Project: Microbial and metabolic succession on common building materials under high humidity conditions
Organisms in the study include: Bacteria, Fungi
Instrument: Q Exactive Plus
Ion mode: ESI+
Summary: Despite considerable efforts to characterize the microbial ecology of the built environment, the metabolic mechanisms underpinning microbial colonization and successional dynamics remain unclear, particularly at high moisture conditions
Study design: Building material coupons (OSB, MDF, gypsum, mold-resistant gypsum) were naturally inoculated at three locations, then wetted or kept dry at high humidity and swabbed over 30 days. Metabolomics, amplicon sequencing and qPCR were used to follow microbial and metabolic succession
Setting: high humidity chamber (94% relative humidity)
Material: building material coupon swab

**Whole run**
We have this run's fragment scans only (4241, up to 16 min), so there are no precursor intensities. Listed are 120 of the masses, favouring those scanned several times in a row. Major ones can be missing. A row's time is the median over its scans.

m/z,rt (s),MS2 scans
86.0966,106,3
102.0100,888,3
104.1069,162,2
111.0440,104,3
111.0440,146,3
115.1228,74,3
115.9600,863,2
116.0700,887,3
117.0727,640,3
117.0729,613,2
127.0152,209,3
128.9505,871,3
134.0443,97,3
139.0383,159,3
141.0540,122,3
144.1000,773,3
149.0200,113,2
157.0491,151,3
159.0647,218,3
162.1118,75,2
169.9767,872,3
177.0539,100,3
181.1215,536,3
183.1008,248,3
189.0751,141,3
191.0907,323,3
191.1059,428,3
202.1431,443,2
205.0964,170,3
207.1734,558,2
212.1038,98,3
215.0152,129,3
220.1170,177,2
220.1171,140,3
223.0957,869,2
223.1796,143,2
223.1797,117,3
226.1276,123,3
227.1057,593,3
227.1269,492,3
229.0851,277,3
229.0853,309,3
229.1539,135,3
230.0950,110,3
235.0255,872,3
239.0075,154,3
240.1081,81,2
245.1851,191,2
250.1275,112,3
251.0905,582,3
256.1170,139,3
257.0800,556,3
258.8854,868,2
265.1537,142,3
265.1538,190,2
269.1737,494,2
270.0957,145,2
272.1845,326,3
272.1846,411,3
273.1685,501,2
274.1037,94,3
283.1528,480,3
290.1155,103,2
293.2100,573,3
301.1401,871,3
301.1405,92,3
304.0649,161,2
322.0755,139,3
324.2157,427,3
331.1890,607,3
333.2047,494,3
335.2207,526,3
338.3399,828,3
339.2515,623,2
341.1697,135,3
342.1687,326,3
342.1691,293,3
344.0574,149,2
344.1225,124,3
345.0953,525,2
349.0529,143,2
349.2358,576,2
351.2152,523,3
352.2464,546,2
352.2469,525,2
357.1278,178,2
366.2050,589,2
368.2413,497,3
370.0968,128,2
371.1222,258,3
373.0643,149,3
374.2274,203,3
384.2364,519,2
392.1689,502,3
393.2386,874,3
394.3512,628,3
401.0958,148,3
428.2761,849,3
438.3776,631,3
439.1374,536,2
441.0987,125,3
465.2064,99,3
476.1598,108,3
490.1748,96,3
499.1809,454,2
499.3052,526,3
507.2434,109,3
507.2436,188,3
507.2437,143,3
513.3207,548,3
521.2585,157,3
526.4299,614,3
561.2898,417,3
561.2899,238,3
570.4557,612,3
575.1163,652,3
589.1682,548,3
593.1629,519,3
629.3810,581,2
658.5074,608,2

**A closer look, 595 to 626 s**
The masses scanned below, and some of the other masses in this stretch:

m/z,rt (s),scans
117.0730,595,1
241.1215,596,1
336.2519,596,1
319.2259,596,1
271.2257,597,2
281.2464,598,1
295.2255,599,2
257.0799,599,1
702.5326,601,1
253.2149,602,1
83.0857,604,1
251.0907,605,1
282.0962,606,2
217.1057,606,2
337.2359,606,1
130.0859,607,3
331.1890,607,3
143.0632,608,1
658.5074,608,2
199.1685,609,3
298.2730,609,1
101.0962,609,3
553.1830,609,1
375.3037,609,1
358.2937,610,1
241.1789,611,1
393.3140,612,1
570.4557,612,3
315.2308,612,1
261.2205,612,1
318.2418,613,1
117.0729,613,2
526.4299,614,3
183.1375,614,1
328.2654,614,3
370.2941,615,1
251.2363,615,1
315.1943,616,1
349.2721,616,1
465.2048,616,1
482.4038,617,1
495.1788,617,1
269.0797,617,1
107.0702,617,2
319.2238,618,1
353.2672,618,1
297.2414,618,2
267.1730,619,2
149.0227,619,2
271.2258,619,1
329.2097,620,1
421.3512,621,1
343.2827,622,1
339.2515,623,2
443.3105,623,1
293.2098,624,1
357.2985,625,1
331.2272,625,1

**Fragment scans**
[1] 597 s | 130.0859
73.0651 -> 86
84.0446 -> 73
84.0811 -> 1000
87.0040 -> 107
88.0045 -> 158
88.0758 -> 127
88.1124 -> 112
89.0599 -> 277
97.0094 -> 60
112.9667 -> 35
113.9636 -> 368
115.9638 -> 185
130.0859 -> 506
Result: C6H12NO2+; most likely C6H11NO2 as [M+H]+. No structure assigned. Estimated probability 0.98. Class: Carboxylic acids and derivatives.
Possible structures for C6H11NO2 [M+H]+ (probability): Pipecolic acid, O=C(O)C1CCCCN1, p=19% | cycloleucine, NC1(C(=O)O)CCCC1, p=7% | N-Methyl-L-proline, CN1CCCC1C(=O)O, p=4% | 2-iminohexanoic acid, CCCCC(=N)C(=O)O, p=4% | not listed, p=66%
Annotated peaks: 73.0651 C4H9O+ | 84.0446 C4H6NO+ | 84.0811 C5H10N+ | 88.0758 C4H10NO+ | 89.0599 C4H9O2+ | 130.0859 C6H12NO2+ (precursor)

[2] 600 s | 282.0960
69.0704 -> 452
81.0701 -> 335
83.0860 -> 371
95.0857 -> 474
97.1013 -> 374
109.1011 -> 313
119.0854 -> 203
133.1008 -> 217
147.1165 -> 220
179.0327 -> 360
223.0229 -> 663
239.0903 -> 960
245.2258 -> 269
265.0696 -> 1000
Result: Best ion formula, uncertain: C13H16NO6+. The call may need more than this one scan. Estimated probability 0.62.
Annotated peaks: 69.0704 C5H9+ | 81.0701 C6H9+ | 83.0860 C6H11+ | 95.0857 C7H11+ | 97.1013 C7H13+ | 109.1011 C8H13+ | 119.0854 C9H11+ | 133.1008 C10H13+ | 147.1165 C11H15+ | 179.0327 C9H7O4+ | 223.0229 C10H7O6+ | 239.0903 C12H15O5+ | 265.0696 C13H13O6+

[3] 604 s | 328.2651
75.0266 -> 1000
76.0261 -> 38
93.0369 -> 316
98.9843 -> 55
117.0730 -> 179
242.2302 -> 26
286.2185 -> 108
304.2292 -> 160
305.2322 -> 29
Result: Formula candidates: C19H38NOS+, score 0.34. Mass differences fit C3H6 to 286.2185.

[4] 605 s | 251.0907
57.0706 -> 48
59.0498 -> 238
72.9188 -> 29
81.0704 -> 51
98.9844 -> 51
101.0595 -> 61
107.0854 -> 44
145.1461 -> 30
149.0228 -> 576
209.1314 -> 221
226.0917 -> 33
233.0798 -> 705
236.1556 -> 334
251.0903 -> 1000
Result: C13H15O5+; most likely C13H14O5 as [M+H]+. No structure assigned. Estimated probability 0.91.
Possible structures for C13H14O5 [M+H]+ (probability): Citrinin, CC1=c2c(C)c(O)c(C(=O)O)c(O)c2=COC1C, p=28% | 4-(1,3-benzodioxol-5-yl)-3,3-dimethyl-4-oxobutanoic acid, CC(C)(CC(=O)O)C(=O)c1ccc2c(c1)OCO2, p=5% | 4-(1,3-benzodioxol-5-yl)-2,3-dimethyl-4-oxobutanoic acid, CC(C(=O)O)C(C)C(=O)c1ccc2c(c1)OCO2, p=5% | 4-(1,3-benzodioxol-5-yl)-2,2-dimethyl-4-oxobutanoic acid, CC(C)(CC(=O)c1ccc2c(c1)OCO2)C(=O)O, p=5% | not listed, p=57%
Annotated peaks: 57.0706 C4H9+ | 59.0498 C3H7O+ | 81.0704 C6H9+ | 101.0595 C5H9O2+ | 107.0854 C8H11+ | 149.0228 C8H5O3+ | 233.0798 C13H13O4+ | 251.0903 C13H15O5+ (precursor)

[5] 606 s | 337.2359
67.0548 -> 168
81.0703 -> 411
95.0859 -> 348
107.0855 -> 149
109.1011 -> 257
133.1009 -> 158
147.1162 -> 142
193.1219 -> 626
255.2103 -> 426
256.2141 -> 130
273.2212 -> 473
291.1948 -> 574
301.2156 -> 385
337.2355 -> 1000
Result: Composition C20H33O4+; not identified further. Estimated probability 0.99.
Annotated peaks: 67.0548 C5H7+ | 81.0703 C6H9+ | 95.0859 C7H11+ | 107.0855 C8H11+ | 109.1011 C8H13+ | 133.1009 C10H13+ | 147.1162 C11H15+ | 193.1219 C12H17O2+ | 255.2103 C19H27+ | 273.2212 C19H29O+ | 291.1948 C18H27O3+ | 301.2156 C20H29O2+ | 337.2355 C20H33O4+ (precursor)

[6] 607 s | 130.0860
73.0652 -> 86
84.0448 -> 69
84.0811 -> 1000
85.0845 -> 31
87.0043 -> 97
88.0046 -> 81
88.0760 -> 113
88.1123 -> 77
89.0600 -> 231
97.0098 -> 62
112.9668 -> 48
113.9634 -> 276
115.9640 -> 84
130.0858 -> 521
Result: C6H12NO2+; most likely C6H11NO2 as [M+H]+. No structure assigned. Estimated probability 0.98. Class: Carboxylic acids and derivatives.
Possible structures for C6H11NO2 [M+H]+ (probability): Pipecolic acid, O=C(O)C1CCCCN1, p=19% | cycloleucine, NC1(C(=O)O)CCCC1, p=7% | N-Methyl-L-proline, CN1CCCC1C(=O)O, p=4% | 2-iminohexanoic acid, CCCCC(=N)C(=O)O, p=4% | not listed, p=66%
Annotated peaks: 73.0652 C4H9O+ | 84.0448 C4H6NO+ | 84.0811 C5H10N+ | 88.0760 C4H10NO+ | 89.0600 C4H9O2+ | 130.0858 C6H12NO2+ (precursor)

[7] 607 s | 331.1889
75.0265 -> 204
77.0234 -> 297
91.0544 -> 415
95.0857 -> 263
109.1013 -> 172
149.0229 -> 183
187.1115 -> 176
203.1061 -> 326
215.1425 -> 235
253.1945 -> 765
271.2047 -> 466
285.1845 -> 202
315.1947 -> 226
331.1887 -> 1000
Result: Composition C20H27O4+; not identified further. Estimated probability 0.99.
Annotated peaks: 77.0234 C2H5O3+ | 91.0544 C7H7+ | 95.0857 C7H11+ | 109.1013 C8H13+ | 149.0229 C8H5O3+ | 187.1115 C13H15O+ | 203.1061 C13H15O2+ | 215.1425 C15H19O+ | 253.1945 C19H25+ | 285.1845 C19H25O2+ | 331.1887 C20H27O4+ (precursor)

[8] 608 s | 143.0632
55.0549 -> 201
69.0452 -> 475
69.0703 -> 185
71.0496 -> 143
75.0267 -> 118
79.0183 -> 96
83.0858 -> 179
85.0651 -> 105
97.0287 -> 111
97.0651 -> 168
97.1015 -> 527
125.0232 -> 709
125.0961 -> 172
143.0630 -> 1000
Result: Best ion formula, uncertain: C6H11N2S+. The call may need more than this one scan.

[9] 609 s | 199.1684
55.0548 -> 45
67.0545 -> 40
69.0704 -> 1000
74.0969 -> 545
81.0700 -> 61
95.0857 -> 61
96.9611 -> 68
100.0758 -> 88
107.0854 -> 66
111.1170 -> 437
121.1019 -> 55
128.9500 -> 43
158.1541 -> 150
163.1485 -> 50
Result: C12H23O2+; most likely C12H22O2 as [M+H]+. No structure assigned. Estimated probability 0.88.
Annotated peaks: 55.0548 C4H7+ | 67.0545 C5H7+ | 69.0704 C5H9+ | 81.0700 C6H9+ | 95.0857 C7H11+ | 107.0854 C8H11+ | 111.1170 C8H15+ | 121.1019 C9H13+ | 163.1485 C12H19+

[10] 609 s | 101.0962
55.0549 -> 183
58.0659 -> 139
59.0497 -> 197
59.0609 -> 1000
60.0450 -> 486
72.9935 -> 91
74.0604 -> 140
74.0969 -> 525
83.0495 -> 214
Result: C6H13O+; most likely C6H12O as [M+H]+. No structure assigned. Some main peaks are unassigned, so the spectrum may be mixed.

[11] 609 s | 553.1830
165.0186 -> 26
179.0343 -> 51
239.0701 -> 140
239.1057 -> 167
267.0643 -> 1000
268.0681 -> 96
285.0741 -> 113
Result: Formula candidates: C25H33N2O10S+, score 0.24.

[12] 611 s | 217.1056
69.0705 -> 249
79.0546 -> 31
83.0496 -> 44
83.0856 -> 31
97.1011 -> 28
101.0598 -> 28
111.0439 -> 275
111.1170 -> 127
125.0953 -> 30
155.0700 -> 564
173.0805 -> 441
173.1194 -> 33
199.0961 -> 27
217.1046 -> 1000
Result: Formula candidates: C10H17O5+, score 0.87. Top candidate: [M+H]+ of C10H16O5. Assuming C10H17O5+: fragments: 199.0961 C10H15O4+, 173.0805 C8H13O4+, 155.0700 C8H11O3+, 125.0953 C8H13O+, 111.1170 C8H15+, 111.0439 C6H7O2+, 101.0598 C5H9O2+, 97.1011 C7H13+, 83.0856 C6H11+, 83.0496 C5H7O+, 79.0546 C6H7+, 69.0705 C5H9+.

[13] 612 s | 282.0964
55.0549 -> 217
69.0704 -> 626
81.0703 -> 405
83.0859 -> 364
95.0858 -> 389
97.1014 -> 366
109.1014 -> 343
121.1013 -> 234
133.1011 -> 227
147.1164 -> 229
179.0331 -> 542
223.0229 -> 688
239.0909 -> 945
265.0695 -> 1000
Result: Best ion formula, uncertain: C13H16NO6+. The call may need more than this one scan. Estimated probability 0.73.
Annotated peaks: 55.0549 C4H7+ | 69.0704 C5H9+ | 81.0703 C6H9+ | 83.0859 C6H11+ | 95.0858 C7H11+ | 97.1014 C7H13+ | 109.1014 C8H13+ | 121.1013 C9H13+ | 133.1011 C10H13+ | 147.1164 C11H15+ | 179.0331 C9H7O4+ | 223.0229 C10H7O6+ | 239.0909 C12H15O5+ | 265.0695 C13H13O6+

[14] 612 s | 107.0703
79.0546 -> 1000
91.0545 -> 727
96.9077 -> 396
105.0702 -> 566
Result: Composition C4H11O3+; not identified further. A better scan would help confirm this.

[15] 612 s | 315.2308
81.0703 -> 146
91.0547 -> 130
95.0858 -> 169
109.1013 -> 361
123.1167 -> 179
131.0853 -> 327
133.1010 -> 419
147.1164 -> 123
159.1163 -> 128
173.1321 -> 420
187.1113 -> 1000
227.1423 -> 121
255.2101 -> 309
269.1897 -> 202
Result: [M+H]+ of C21H30O2; a weak lead is Methyl dehydroabietate, COC(=O)C1(C)CCCC2(C)c3ccc(C(C)C)cc3CCC12 or something close to it. Estimated probability 0.50.
Possible structures for C21H30O2 [M+H]+ (probability): Methyl dehydroabietate, COC(=O)C1(C)CCCC2(C)c3ccc(C(C)C)cc3CCC12, p=41% | Cc1cc2c(cc1C(C)C)CCC1C(C)(C(=O)O)CCCC21C, p=3% | not listed, p=56%
Annotated peaks: 81.0703 C6H9+ | 91.0547 C7H7+ | 95.0858 C7H11+ | 109.1013 C8H13+ | 123.1167 C9H15+ | 131.0853 C10H11+ | 133.1010 C10H13+ | 147.1164 C11H15+ | 159.1163 C12H15+ | 173.1321 C13H17+ | 187.1113 C13H15O+ | 227.1423 C16H19O+ | 255.2101 C19H27+ | 269.1897 C19H25O+

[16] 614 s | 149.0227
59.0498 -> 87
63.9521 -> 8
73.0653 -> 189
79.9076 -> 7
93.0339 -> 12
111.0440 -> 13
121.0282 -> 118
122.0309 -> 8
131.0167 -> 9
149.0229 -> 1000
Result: Composition C8H5O3+; not identified further. A better scan would help confirm this.

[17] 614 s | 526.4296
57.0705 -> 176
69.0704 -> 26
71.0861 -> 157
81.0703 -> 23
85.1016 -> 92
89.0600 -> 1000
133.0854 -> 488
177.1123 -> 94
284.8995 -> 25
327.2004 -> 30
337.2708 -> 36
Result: [M+NH4]+ of C27H56O8; a weak lead is CCCCCCCCCCCCCOCCOCCOCCOCCOCCOCCOCCO or something close to it. Estimated probability 0.70. Class: Organooxygen compounds.
Annotated peaks: 57.0705 C4H9+ | 71.0861 C5H11+ | 85.1016 C6H13+

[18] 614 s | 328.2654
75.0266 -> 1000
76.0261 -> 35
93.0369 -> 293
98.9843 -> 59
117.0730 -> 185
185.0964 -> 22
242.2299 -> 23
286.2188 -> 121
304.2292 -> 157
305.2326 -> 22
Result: Formula candidates: C19H38NOS+, score 0.52. Top candidate: [M+H]+ of C19H37NOS. Assuming C19H38NOS+: assigned ions: 286.2188 C16H32NOS+, 117.0730 C6H13S+, 93.0369 C3H9OS+, 75.0266 C3H7S+. Mass differences fit C3H6 to 286.2188.

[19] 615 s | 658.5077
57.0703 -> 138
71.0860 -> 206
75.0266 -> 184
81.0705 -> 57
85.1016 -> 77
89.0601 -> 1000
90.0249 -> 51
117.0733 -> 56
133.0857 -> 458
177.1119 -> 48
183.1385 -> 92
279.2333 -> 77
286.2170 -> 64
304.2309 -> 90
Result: [M+NH4]+ of C33H68O11; a weak lead is C13-Alcohol-10-ethoxylate, CCCCCCCCCCCCCOCCOCCOCCOCCOCCOCCOCCOCCOCCOCCO or something close to it. Estimated probability 0.50. Class: Organooxygen compounds.
Annotated peaks: 57.0703 C4H9+ | 71.0860 C5H11+ | 81.0705 C6H9+ | 85.1016 C6H13+ | 89.0601 C4H9O2+ | 133.0857 C6H13O3+ | 177.1119 C8H17O4+ | 183.1385 C11H19O2+ | 286.2170 C19H28NO+

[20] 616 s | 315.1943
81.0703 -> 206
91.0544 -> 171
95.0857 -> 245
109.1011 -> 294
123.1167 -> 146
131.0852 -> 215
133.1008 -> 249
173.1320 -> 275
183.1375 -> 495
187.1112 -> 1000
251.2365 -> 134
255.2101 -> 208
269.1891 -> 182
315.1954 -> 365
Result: Composition C20H27O3+; not identified further. Estimated probability 1.00.
Annotated peaks: 81.0703 C6H9+ | 91.0544 C7H7+ | 95.0857 C7H11+ | 109.1011 C8H13+ | 123.1167 C9H15+ | 131.0852 C10H11+ | 133.1008 C10H13+ | 173.1320 C13H17+ | 183.1375 C11H19O2+ | 187.1112 C13H15O+ | 269.1891 C19H25O+ | 315.1954 C20H27O3+ (precursor)

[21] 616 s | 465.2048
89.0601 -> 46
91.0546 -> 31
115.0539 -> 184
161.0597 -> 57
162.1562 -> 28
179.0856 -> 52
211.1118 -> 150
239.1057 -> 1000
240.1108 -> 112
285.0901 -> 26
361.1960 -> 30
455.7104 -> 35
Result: Formula candidates: C31H29O4+, score 0.64; C19H33N2O11+, score 0.20. Top candidate: [M+H]+ of C31H28O4. Assuming C31H29O4+: peaks explained: 239.1057 C16H15O2+, 211.1118 C15H15O+, 179.0856 C14H11+, 161.0597 C10H9O2+, 115.0539 C9H7+.

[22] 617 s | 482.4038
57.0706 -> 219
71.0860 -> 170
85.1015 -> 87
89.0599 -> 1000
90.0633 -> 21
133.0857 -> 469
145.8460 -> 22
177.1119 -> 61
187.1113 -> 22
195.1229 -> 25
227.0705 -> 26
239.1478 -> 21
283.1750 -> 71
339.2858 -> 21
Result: C25H56NO7+; most likely C25H52O7 as [M+NH4]+. No structure assigned. Estimated probability 0.97.
Annotated peaks: 57.0706 C4H9+ | 71.0860 C5H11+ | 85.1015 C6H13+ | 283.1750 C12H27O7+

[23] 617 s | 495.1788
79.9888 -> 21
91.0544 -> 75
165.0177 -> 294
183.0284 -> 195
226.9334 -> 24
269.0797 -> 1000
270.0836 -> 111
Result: Formula candidates: C19H31N2O13+, score 0.20. Small ions: 91.0544 C7H7+.

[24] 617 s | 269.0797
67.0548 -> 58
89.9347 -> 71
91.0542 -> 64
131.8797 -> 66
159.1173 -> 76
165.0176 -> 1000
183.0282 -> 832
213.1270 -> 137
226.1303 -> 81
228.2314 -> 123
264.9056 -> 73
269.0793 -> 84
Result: Best ion formula, uncertain: C16H13O4+.

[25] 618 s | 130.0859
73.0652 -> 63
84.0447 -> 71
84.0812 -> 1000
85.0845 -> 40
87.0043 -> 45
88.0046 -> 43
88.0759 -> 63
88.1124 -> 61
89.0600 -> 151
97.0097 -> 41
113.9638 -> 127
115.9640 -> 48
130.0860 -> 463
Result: C6H12NO2+; most likely C6H11NO2 as [M+H]+. No structure assigned. Estimated probability 0.98. Class: Carboxylic acids and derivatives.
Possible structures for C6H11NO2 [M+H]+ (probability): Pipecolic acid, O=C(O)C1CCCCN1, p=19% | cycloleucine, NC1(C(=O)O)CCCC1, p=7% | N-Methyl-L-proline, CN1CCCC1C(=O)O, p=4% | 2-iminohexanoic acid, CCCCC(=N)C(=O)O, p=4% | not listed, p=66%
Annotated peaks: 73.0652 C4H9O+ | 84.0447 C4H6NO+ | 84.0812 C5H10N+ | 88.0759 C4H10NO+ | 89.0600 C4H9O2+ | 130.0860 C6H12NO2+ (precursor)

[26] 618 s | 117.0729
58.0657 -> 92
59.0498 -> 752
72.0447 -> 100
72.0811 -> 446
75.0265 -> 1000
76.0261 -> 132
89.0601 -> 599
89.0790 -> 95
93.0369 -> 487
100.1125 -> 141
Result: Mass differences fit C3H6 to 75.0265.

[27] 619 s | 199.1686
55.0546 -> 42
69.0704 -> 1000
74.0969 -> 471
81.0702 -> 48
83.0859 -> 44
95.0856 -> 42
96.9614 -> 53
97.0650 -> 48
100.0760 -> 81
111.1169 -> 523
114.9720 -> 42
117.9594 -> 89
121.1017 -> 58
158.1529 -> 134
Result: C12H23O2+; most likely C12H22O2 as [M+H]+. No structure assigned. Estimated probability 0.95.
Annotated peaks: 55.0546 C4H7+ | 69.0704 C5H9+ | 81.0702 C6H9+ | 83.0859 C6H11+ | 95.0856 C7H11+ | 97.0650 C6H9O+ | 111.1169 C8H15+ | 121.1017 C9H13+

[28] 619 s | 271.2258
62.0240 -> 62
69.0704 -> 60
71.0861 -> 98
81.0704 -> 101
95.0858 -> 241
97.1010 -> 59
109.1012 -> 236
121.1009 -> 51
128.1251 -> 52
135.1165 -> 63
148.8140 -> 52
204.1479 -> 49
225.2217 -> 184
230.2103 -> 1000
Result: Composition C16H31O3+; not identified further. Some main peaks are unassigned, so the spectrum may be mixed.

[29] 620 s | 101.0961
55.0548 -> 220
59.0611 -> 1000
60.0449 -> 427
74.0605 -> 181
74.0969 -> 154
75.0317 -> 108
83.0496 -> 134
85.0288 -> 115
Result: Best ion formula, uncertain: C6H13O+. A better scan would help confirm this. Some main peaks are unassigned, so the spectrum may be mixed.

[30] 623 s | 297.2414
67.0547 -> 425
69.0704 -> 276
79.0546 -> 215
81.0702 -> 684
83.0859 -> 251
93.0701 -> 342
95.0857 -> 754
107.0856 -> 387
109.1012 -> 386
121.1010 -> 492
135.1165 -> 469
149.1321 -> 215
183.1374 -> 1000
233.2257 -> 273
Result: Composition C18H33O3+; not identified further. Estimated probability 1.00.
Annotated peaks: 67.0547 C5H7+ | 69.0704 C5H9+ | 79.0546 C6H7+ | 81.0702 C6H9+ | 83.0859 C6H11+ | 93.0701 C7H9+ | 95.0857 C7H11+ | 107.0856 C8H11+ | 109.1012 C8H13+ | 121.1010 C9H13+ | 135.1165 C10H15+ | 149.1321 C11H17+ | 183.1374 C11H19O2+ | 233.2257 C17H29+

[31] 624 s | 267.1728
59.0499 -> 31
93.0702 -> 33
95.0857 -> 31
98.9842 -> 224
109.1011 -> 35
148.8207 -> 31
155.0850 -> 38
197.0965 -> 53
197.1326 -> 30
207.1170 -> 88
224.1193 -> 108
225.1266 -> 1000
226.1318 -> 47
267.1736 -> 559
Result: C19H23O+; most likely C19H22O as [M+H]+. No structure assigned. Estimated probability 0.74.
Annotated peaks: 197.0965 C14H13O+ | 207.1170 C16H15+ | 224.1193 C16H16O+• | 225.1266 C16H17O+ | 267.1736 C19H23O+ (precursor)

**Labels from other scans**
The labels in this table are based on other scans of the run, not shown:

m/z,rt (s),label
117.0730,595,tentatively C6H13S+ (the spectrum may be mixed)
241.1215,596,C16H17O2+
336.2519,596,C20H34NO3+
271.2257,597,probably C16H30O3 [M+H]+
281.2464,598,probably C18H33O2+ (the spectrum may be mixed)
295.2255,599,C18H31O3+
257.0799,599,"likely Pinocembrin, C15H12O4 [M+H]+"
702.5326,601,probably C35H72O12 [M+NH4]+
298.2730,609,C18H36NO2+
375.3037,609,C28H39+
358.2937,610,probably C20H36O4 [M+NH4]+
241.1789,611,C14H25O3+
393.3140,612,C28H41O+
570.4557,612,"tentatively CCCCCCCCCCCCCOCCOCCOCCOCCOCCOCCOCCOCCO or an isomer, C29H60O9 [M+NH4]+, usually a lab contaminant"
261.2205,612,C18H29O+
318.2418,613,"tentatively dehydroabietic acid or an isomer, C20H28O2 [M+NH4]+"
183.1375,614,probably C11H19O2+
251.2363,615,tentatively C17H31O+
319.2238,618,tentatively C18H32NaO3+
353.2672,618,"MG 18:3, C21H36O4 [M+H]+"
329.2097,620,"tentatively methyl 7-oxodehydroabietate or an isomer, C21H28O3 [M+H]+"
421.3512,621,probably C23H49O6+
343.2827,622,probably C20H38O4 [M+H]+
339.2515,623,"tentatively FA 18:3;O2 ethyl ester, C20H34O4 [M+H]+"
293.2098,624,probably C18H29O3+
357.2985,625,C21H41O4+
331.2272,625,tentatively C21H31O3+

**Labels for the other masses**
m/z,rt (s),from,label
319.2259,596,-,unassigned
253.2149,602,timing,probably [M+H-H2O]+ of the molecule that gives 271.2257 (C16H30O3)
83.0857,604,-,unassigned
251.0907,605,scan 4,probably C13H14O5 [M+H]+
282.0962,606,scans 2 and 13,tentatively C13H16NO6+
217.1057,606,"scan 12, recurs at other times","unassigned (perhaps background, or a peak's tail)"
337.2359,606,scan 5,C20H33O4+
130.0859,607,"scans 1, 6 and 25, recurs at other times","probably C6H11NO2 [M+H]+ (perhaps background, or a peak's tail)"
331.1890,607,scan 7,C20H27O4+
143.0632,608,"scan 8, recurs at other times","tentatively C6H11N2S+ (perhaps background, or a peak's tail)"
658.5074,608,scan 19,"tentatively C13-Alcohol-10-ethoxylate or an isomer, C33H68O11 [M+NH4]+, usually a lab contaminant"
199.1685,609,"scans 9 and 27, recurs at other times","probably C12H22O2 [M+H]+ (perhaps background, or a peak's tail)"
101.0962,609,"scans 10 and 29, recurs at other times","probably C6H12O [M+H]+ (the spectrum may be mixed) (perhaps background, or a peak's tail)"
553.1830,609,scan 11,unassigned
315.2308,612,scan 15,"tentatively Methyl dehydroabietate or an isomer, C21H30O2 [M+H]+"
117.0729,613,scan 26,unassigned
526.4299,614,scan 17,"tentatively CCCCCCCCCCCCCOCCOCCOCCOCCOCCOCCOCCO or an isomer, C27H56O8 [M+NH4]+, usually a lab contaminant"
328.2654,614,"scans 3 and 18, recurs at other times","unassigned (perhaps background, or a peak's tail)"
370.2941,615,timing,probably [M+NH4]+ of the molecule that gives 353.2672 (MG 18:3)
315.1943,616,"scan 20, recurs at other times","C20H27O3+ (perhaps background, or a peak's tail)"
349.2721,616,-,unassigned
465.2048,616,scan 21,unassigned
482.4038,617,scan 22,"probably C25H52O7 [M+NH4]+, in a PEG-type series, so probably a contaminant"
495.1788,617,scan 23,unassigned
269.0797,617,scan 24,tentatively C16H13O4+
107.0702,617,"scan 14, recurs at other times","probably C4H11O3+ (perhaps background, or a peak's tail)"
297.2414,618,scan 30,C18H33O3+
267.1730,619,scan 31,probably C19H22O [M+H]+
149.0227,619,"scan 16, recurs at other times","probably C8H5O3+ (perhaps background, or a peak's tail)"
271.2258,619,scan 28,probably C16H31O3+ (the spectrum may be mixed)
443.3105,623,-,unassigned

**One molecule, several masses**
- At 597 s, 2 masses probably come from one molecule, C16H30O3: 271.2257 [M+H]+ and 253.2149 [M+H-H2O]+.
- At 618 s, 2 masses probably come from one molecule, MG 18:3 (C21H36O4): 353.2672 [M+H]+ and 370.2941 [M+NH4]+.